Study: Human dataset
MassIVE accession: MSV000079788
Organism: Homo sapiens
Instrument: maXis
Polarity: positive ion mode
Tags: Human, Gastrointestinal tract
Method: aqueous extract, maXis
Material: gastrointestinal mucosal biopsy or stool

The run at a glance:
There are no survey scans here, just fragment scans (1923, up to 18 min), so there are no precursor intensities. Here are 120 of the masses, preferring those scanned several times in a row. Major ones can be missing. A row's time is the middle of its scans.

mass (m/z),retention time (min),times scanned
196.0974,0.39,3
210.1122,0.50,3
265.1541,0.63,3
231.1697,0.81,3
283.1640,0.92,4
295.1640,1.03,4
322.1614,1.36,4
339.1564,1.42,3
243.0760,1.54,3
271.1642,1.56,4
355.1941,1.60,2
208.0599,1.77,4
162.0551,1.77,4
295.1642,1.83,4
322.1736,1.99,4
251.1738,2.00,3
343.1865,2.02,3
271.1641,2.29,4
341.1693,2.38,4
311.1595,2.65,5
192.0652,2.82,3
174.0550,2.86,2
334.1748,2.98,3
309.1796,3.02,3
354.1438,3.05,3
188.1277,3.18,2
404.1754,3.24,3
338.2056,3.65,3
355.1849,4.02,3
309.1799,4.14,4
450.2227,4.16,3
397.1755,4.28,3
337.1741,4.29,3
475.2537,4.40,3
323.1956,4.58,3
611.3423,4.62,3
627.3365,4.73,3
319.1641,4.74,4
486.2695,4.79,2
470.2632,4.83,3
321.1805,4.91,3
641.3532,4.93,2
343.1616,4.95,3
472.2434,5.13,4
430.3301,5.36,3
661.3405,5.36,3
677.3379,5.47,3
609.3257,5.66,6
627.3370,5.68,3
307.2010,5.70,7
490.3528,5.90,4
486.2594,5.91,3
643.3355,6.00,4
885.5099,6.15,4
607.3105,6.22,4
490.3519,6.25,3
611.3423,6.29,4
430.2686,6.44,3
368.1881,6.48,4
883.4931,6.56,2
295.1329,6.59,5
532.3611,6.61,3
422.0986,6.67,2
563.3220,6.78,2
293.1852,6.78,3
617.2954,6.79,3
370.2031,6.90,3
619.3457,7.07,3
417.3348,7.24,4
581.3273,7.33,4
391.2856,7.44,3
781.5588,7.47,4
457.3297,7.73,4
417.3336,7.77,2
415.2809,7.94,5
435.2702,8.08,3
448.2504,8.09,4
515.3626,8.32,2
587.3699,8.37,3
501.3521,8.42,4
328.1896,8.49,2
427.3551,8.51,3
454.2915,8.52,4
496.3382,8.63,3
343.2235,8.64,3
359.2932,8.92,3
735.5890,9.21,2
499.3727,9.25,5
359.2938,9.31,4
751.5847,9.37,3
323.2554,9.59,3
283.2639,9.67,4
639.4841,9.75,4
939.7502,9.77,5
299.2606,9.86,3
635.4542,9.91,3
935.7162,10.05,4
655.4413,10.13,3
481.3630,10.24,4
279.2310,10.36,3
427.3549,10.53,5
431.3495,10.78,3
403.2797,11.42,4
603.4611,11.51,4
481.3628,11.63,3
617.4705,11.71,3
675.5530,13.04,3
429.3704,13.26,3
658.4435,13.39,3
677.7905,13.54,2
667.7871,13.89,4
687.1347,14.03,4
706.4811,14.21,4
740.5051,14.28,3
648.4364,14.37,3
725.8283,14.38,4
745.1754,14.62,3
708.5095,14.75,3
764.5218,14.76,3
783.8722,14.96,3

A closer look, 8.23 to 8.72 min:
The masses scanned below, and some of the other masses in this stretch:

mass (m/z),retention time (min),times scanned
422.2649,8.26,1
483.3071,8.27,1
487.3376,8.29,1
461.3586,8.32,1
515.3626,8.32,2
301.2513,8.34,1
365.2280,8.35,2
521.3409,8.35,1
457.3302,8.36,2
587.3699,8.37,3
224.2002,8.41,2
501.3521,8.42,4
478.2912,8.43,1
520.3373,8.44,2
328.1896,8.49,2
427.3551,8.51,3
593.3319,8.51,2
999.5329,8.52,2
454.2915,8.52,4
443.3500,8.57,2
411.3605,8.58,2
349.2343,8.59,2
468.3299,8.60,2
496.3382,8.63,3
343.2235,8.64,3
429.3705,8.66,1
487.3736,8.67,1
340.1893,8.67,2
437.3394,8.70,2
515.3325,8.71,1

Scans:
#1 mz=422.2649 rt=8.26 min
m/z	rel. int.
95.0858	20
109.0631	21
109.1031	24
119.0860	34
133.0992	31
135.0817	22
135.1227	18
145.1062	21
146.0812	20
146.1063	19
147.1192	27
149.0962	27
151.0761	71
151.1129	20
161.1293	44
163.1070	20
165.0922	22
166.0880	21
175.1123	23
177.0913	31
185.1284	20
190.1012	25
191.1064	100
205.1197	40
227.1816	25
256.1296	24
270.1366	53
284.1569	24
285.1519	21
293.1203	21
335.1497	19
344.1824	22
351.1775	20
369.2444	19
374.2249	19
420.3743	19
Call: Tentative composition C20H41NO6P+. This scan alone may not settle the call.

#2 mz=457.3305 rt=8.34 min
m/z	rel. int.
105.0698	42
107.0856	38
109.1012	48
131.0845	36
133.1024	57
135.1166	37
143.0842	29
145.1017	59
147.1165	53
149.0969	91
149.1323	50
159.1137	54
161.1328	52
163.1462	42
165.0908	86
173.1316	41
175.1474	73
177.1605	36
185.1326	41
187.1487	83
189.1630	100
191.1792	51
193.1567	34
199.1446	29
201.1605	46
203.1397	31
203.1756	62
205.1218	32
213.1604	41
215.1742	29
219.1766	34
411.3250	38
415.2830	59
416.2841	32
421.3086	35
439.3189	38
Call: Ion formula C29H45O4+; adduct and structure open.
Peak assignments:
  105.0698 C8H9+
  107.0856 C8H11+
  109.1012 C8H13+
  131.0845 C10H11+
  135.1166 C10H15+
  145.1017 C11H13+
  147.1165 C11H15+
  149.0969 C10H13O+
  149.1323 C11H17+
  161.1328 C12H17+
  165.0908 C10H13O2+
  173.1316 C13H17+
  175.1474 C13H19+
  185.1326 C14H17+
  187.1487 C14H19+
  189.1630 C14H21+
  191.1792 C14H23+
  205.1218 C13H17O2+
  411.3250 C28H43O2+ (loss of CH2O2)
  415.2830 C26H39O4+ (loss of C3H6)
  421.3086 C29H41O2+ (loss of 2 H2O)
  439.3189 C29H43O3+ (loss of H2O)

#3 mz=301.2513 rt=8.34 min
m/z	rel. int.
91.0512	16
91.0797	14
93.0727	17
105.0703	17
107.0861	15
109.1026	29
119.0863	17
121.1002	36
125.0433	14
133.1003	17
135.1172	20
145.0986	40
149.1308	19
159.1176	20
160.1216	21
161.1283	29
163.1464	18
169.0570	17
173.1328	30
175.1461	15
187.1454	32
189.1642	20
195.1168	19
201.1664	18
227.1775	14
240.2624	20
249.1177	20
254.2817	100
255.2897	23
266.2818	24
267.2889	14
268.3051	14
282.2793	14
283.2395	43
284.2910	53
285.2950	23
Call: Tentative composition C21H33O+. Some main peaks are unassigned, so the spectrum may be mixed.

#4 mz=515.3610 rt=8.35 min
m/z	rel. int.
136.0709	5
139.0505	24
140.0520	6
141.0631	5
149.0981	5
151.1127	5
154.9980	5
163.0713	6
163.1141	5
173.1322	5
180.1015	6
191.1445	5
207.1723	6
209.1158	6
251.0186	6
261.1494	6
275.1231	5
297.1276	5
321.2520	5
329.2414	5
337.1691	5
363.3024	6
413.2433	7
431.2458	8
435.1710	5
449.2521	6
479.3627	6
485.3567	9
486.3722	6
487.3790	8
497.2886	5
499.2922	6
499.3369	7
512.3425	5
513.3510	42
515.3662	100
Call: By mass alone: 173.1322 C13H17+.

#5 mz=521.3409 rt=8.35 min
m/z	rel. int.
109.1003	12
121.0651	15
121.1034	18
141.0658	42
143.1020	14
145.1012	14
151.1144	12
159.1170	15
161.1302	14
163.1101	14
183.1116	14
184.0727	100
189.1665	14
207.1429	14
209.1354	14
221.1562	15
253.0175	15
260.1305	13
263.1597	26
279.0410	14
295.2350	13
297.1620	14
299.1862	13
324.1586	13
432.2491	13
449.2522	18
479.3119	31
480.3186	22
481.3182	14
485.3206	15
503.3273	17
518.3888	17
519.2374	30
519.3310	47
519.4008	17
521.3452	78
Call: Precursor loses 2 H2O to 485.3206. By mass alone: 159.1170 C12H15+, 145.1012 C11H13+, 121.0651 C8H9O+, 109.1003 C8H13+.

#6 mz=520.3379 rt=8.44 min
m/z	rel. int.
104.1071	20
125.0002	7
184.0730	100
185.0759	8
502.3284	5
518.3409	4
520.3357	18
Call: LPC 18:2, C26H50NO7P, [M+H]+; lysophosphatidylcholine by its class-specific fragments.
Peak assignments:
  104.1071 C5H14NO+
  125.0002 C2H6O4P+
  184.0730 C5H15NO4P+
  502.3284 C26H49NO6P+ (loss of H2O)
  520.3357 precursor

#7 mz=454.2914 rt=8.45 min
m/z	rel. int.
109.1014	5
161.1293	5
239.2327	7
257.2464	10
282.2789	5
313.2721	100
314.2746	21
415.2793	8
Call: [M+H]+ of LPE 16:0, C21H44NO7P (rule-based lipid annotation).
Peak assignments:
  109.1014 C8H13+
  257.2464 C16H33O2+ (loss of C5H12NO5P)
  282.2789 C18H36NO+ (loss of C3H9O6P)
  313.2721 C19H37O3+ (loss of C2H8NO4P)
  415.2793 C19H44O7P+ (loss of C2HN)

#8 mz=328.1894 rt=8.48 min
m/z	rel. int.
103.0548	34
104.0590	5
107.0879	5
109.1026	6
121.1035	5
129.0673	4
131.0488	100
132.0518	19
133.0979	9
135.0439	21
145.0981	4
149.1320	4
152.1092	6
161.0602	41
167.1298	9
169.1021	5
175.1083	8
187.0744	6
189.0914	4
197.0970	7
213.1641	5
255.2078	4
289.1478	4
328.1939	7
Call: Ion formula C20H26NO3+; adduct and structure open. Likely class: Benzodioxoles.
Peak assignments:
  103.0548 C8H7+
  131.0488 C9H7O+ (loss of C11H19NO2)
  135.0439 C8H7O2+ (loss of C12H19NO)
  149.1320 C11H17+ (loss of C9H9NO3)
  161.0602 C10H9O2+ (loss of C10H17NO)
  169.1021 C13H13+ (loss of C7H13NO3)
  187.0744 C12H11O2+ (loss of C8H15NO)
  189.0914 C12H13O2+ (loss of C8H13NO)
  197.0970 C14H13O+ (loss of C6H13NO2)
  213.1641 C16H21+ (loss of C4H5NO3)
  328.1939 precursor

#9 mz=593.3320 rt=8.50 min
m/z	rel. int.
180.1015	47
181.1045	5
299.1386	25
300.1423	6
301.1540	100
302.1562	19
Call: Likely formula C33H44N4O6 ([M+H]+, ion C33H45N4O6+).
Candidates for C33H44N4O6 [M+H]+, with the chance of each:
  Urobilinogen, CCC1=C(C)C(Cc2[nH]c(Cc3[nH]c(CC4NC(=O)C(C)=C4CC)c(C)c3CCC(=O)O)c(CCC(=O)O)c2C)NC1=O (45%)
  none of these (55%)
Peak assignments:
  180.1015 C10H14NO2+
  299.1386 C17H19N2O3+
  301.1540 C17H21N2O3+

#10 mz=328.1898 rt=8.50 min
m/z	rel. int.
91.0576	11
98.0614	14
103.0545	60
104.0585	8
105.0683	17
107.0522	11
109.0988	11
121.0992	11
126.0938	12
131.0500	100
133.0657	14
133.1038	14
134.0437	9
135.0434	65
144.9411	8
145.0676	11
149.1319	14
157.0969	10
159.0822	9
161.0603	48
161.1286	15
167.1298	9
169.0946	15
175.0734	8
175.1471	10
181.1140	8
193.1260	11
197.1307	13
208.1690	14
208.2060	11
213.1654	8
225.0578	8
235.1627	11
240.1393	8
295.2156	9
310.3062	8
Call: Ion formula C20H26NO3+; adduct and structure open.
Peak assignments:
  103.0545 C8H7+
  131.0500 C9H7O+ (loss of C11H19NO2)
  133.0657 C9H9O+ (loss of C11H17NO2)
  135.0434 C8H7O2+ (loss of C12H19NO)
  149.1319 C11H17+ (loss of C9H9NO3)
  161.0603 C10H9O2+ (loss of C10H17NO)
  175.1471 C13H19+ (loss of C7H7NO3)
  208.1690 C13H22NO+ (loss of C7H4O2)
  240.1393 C16H18NO+ (loss of C4H8O2)

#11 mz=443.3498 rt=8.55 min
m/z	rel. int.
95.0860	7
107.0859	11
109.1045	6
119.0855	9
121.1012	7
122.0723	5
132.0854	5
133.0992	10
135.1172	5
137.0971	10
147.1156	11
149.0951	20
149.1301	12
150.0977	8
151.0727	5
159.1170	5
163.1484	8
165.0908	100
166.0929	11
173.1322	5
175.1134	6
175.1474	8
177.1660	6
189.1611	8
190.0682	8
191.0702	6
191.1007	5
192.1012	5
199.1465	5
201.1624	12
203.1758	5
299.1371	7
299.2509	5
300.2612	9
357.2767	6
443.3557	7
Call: Ion formula C29H47O3+; adduct and structure open.
Peak assignments:
  95.0860 C7H11+
  107.0859 C8H11+
  119.0855 C9H11+
  121.1012 C9H13+
  135.1172 C10H15+
  147.1156 C11H15+
  149.0951 C10H13O+
  159.1170 C12H15+
  163.1484 C12H19+
  165.0908 C10H13O2+
  173.1322 C13H17+
  175.1474 C13H19+
  191.0702 C11H11O3+
  201.1624 C15H21+
  357.2767 C24H37O2+ (loss of C5H10O)
  443.3557 precursor

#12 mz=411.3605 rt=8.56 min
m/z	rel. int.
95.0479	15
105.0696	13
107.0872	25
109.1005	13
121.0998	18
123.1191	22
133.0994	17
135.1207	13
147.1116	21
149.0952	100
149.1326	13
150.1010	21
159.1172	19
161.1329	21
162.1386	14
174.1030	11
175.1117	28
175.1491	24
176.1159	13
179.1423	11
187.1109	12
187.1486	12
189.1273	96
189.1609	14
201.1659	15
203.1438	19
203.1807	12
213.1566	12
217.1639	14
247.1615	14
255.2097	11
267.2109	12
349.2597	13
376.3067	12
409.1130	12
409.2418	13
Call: Ion formula C29H47O+; adduct and structure open.
Candidates for C29H46O [M+H]+, with the chance of each:
  Stigmasta-7,22E,25-trien-3beta-ol, C=C(C)C(C=CC(C)C1CCC2C3=CCC4CC(O)CCC4(C)C3CCC21C)CC (7%)
  22-Dehydroclerosterol, C=C(C)C(C=CC(C)C1CCC2C3CC=C4CC(O)CCC4(C)C3CCC12C)CC (6%)
  none of these (87%)
Peak assignments:
  105.0696 C8H9+
  109.1005 C8H13+
  149.0952 C10H13O+
  149.1326 C11H17+
  159.1172 C12H15+
  161.1329 C12H17+
  174.1030 C12H14O+•
  175.1117 C12H15O+
  175.1491 C13H19+
  179.1423 C12H19O+
  187.1109 C13H15O+
  187.1486 C14H19+
  189.1273 C13H17O+
  203.1438 C14H19O+
  255.2097 C19H27+ (loss of C10H20O)
  267.2109 C20H27+ (loss of C9H20O)

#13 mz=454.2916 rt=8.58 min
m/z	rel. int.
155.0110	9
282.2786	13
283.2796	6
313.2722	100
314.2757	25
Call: Level 3: LPE 16:0 | C21H44NO7P | [M+H]+. Branching and the place of the chain on the backbone are not determined.
Peak assignments:
  155.0110 C3H8O5P+
  282.2786 C18H36NO+ (loss of C3H9O6P)
  313.2722 C19H37O3+ (loss of C2H8NO4P)

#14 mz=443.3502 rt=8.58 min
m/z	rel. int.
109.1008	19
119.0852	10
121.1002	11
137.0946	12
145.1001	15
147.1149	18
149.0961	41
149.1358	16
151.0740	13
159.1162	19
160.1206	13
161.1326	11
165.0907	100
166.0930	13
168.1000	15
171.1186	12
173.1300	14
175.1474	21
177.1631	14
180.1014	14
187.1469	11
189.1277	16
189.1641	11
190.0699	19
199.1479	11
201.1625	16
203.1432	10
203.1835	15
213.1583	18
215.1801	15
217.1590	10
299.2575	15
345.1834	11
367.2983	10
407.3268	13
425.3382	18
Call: Ion formula C29H47O3+; adduct and structure open.
Peak assignments:
  109.1008 C8H13+
  119.0852 C9H11+
  121.1002 C9H13+
  145.1001 C11H13+
  149.0961 C10H13O+
  159.1162 C12H15+
  161.1326 C12H17+
  165.0907 C10H13O2+
  175.1474 C13H19+
  177.1631 C13H21+
  187.1469 C14H19+
  189.1277 C13H17O+
  189.1641 C14H21+
  199.1479 C15H19+
  201.1625 C15H21+
  203.1432 C14H19O+
  215.1801 C16H23+
  217.1590 C15H21O+
  299.2575 C18H35O3+ (loss of C11H12)
  367.2983 C26H39O+ (loss of C3H8O2)
  425.3382 C29H45O2+ (loss of H2O)

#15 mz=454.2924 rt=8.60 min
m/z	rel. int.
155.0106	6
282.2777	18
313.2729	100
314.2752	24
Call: Fragments are those of a lysophosphatidylethanolamine. Mass fits LPE 16:0, C21H44NO7P, as [M+H]+.
Peak assignments:
  155.0106 C3H8O5P+
  282.2777 C18H36NO+ (loss of C3H9O6P)
  313.2729 C19H37O3+ (loss of C2H8NO4P)

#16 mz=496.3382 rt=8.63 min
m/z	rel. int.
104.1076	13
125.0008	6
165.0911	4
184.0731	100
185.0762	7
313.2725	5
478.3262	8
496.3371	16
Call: LPC 16:0, C24H50NO7P, [M+H]+; lysophosphatidylcholine by its class-specific fragments.
Peak assignments:
  104.1076 C5H14NO+
  165.0911 C10H13O2+
  184.0731 C5H15NO4P+
  313.2725 C19H37O3+ (loss of C5H14NO4P)
  478.3262 C24H49NO6P+ (loss of H2O)
  496.3371 precursor

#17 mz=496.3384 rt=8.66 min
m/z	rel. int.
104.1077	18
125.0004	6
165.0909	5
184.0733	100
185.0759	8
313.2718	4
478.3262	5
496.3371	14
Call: Level 3: LPC 16:0 | C24H50NO7P | [M+H]+.
Peak assignments:
  104.1077 C5H14NO+
  125.0004 C2H6O4P+
  165.0909 C10H13O2+
  184.0733 C5H15NO4P+
  313.2718 C19H37O3+ (loss of C5H14NO4P)
  478.3262 C24H49NO6P+ (loss of H2O)
  496.3371 precursor

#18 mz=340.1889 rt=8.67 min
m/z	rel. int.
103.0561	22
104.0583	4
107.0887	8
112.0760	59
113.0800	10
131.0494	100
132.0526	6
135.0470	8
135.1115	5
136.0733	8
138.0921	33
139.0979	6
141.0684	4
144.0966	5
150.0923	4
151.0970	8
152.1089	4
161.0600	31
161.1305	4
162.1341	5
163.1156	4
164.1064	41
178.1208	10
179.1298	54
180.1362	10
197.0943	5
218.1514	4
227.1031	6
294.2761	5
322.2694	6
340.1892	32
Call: Ion formula C21H26NO3+; adduct and structure open. Likely class: Benzodioxoles.
Peak assignments:
  112.0760 C6H10NO+
  131.0494 C9H7O+
  138.0921 C8H12NO+
  161.0600 C10H9O2+ (loss of C11H17NO)
  164.1064 C10H14NO+ (loss of C11H12O2)
  179.1298 C11H17NO+•
  340.1892 precursor

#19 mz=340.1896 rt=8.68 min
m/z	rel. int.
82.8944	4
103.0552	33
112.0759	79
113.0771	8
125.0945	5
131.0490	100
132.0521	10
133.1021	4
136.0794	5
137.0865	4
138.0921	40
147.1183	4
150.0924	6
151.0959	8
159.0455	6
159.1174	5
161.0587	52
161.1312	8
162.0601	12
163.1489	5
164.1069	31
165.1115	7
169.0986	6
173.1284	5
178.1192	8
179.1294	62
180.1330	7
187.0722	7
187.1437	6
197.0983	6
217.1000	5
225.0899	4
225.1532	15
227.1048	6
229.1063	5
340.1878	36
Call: Ion formula C21H26NO3+; adduct and structure open. Likely class: Benzodioxoles.
Peak assignments:
  112.0759 C6H10NO+
  131.0490 C9H7O+
  138.0921 C8H12NO+
  159.1174 C12H15+ (loss of C9H11NO3)
  161.0587 C10H9O2+ (loss of C11H17NO)
  163.1489 C12H19+ (loss of C9H7NO3)
  164.1069 C10H14NO+ (loss of C11H12O2)
  179.1294 C11H17NO+•
  225.0899 C15H13O2+ (loss of C6H13NO)
  340.1878 precursor

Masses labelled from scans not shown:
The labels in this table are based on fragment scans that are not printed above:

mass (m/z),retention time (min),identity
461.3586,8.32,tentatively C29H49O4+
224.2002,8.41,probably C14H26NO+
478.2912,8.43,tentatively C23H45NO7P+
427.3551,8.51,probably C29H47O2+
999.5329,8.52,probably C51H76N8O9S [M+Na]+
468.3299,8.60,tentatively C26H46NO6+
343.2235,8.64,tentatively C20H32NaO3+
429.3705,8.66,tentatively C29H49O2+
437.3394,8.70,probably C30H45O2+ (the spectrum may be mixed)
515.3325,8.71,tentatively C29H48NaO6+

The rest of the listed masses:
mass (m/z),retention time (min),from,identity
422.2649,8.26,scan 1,tentatively C20H41NO6P+
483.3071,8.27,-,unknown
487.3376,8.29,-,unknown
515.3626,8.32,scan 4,unknown
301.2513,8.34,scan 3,tentatively C21H33O+ (the spectrum may be mixed)
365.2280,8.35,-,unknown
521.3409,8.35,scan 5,unknown
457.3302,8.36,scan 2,C29H45O4+
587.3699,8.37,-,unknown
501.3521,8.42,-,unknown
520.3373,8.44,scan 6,"LPC 18:2, C26H50NO7P [M+H]+"
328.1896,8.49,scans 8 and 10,C20H26NO3+
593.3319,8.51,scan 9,probably C33H44N4O6 [M+H]+
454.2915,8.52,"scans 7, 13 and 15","LPE 16:0, C21H44NO7P [M+H]+"
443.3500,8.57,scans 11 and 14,C29H47O3+
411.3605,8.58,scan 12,C29H47O+
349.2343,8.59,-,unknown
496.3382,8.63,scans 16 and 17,"LPC 16:0, C24H50NO7P [M+H]+"
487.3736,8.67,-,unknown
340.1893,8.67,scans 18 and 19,C21H26NO3+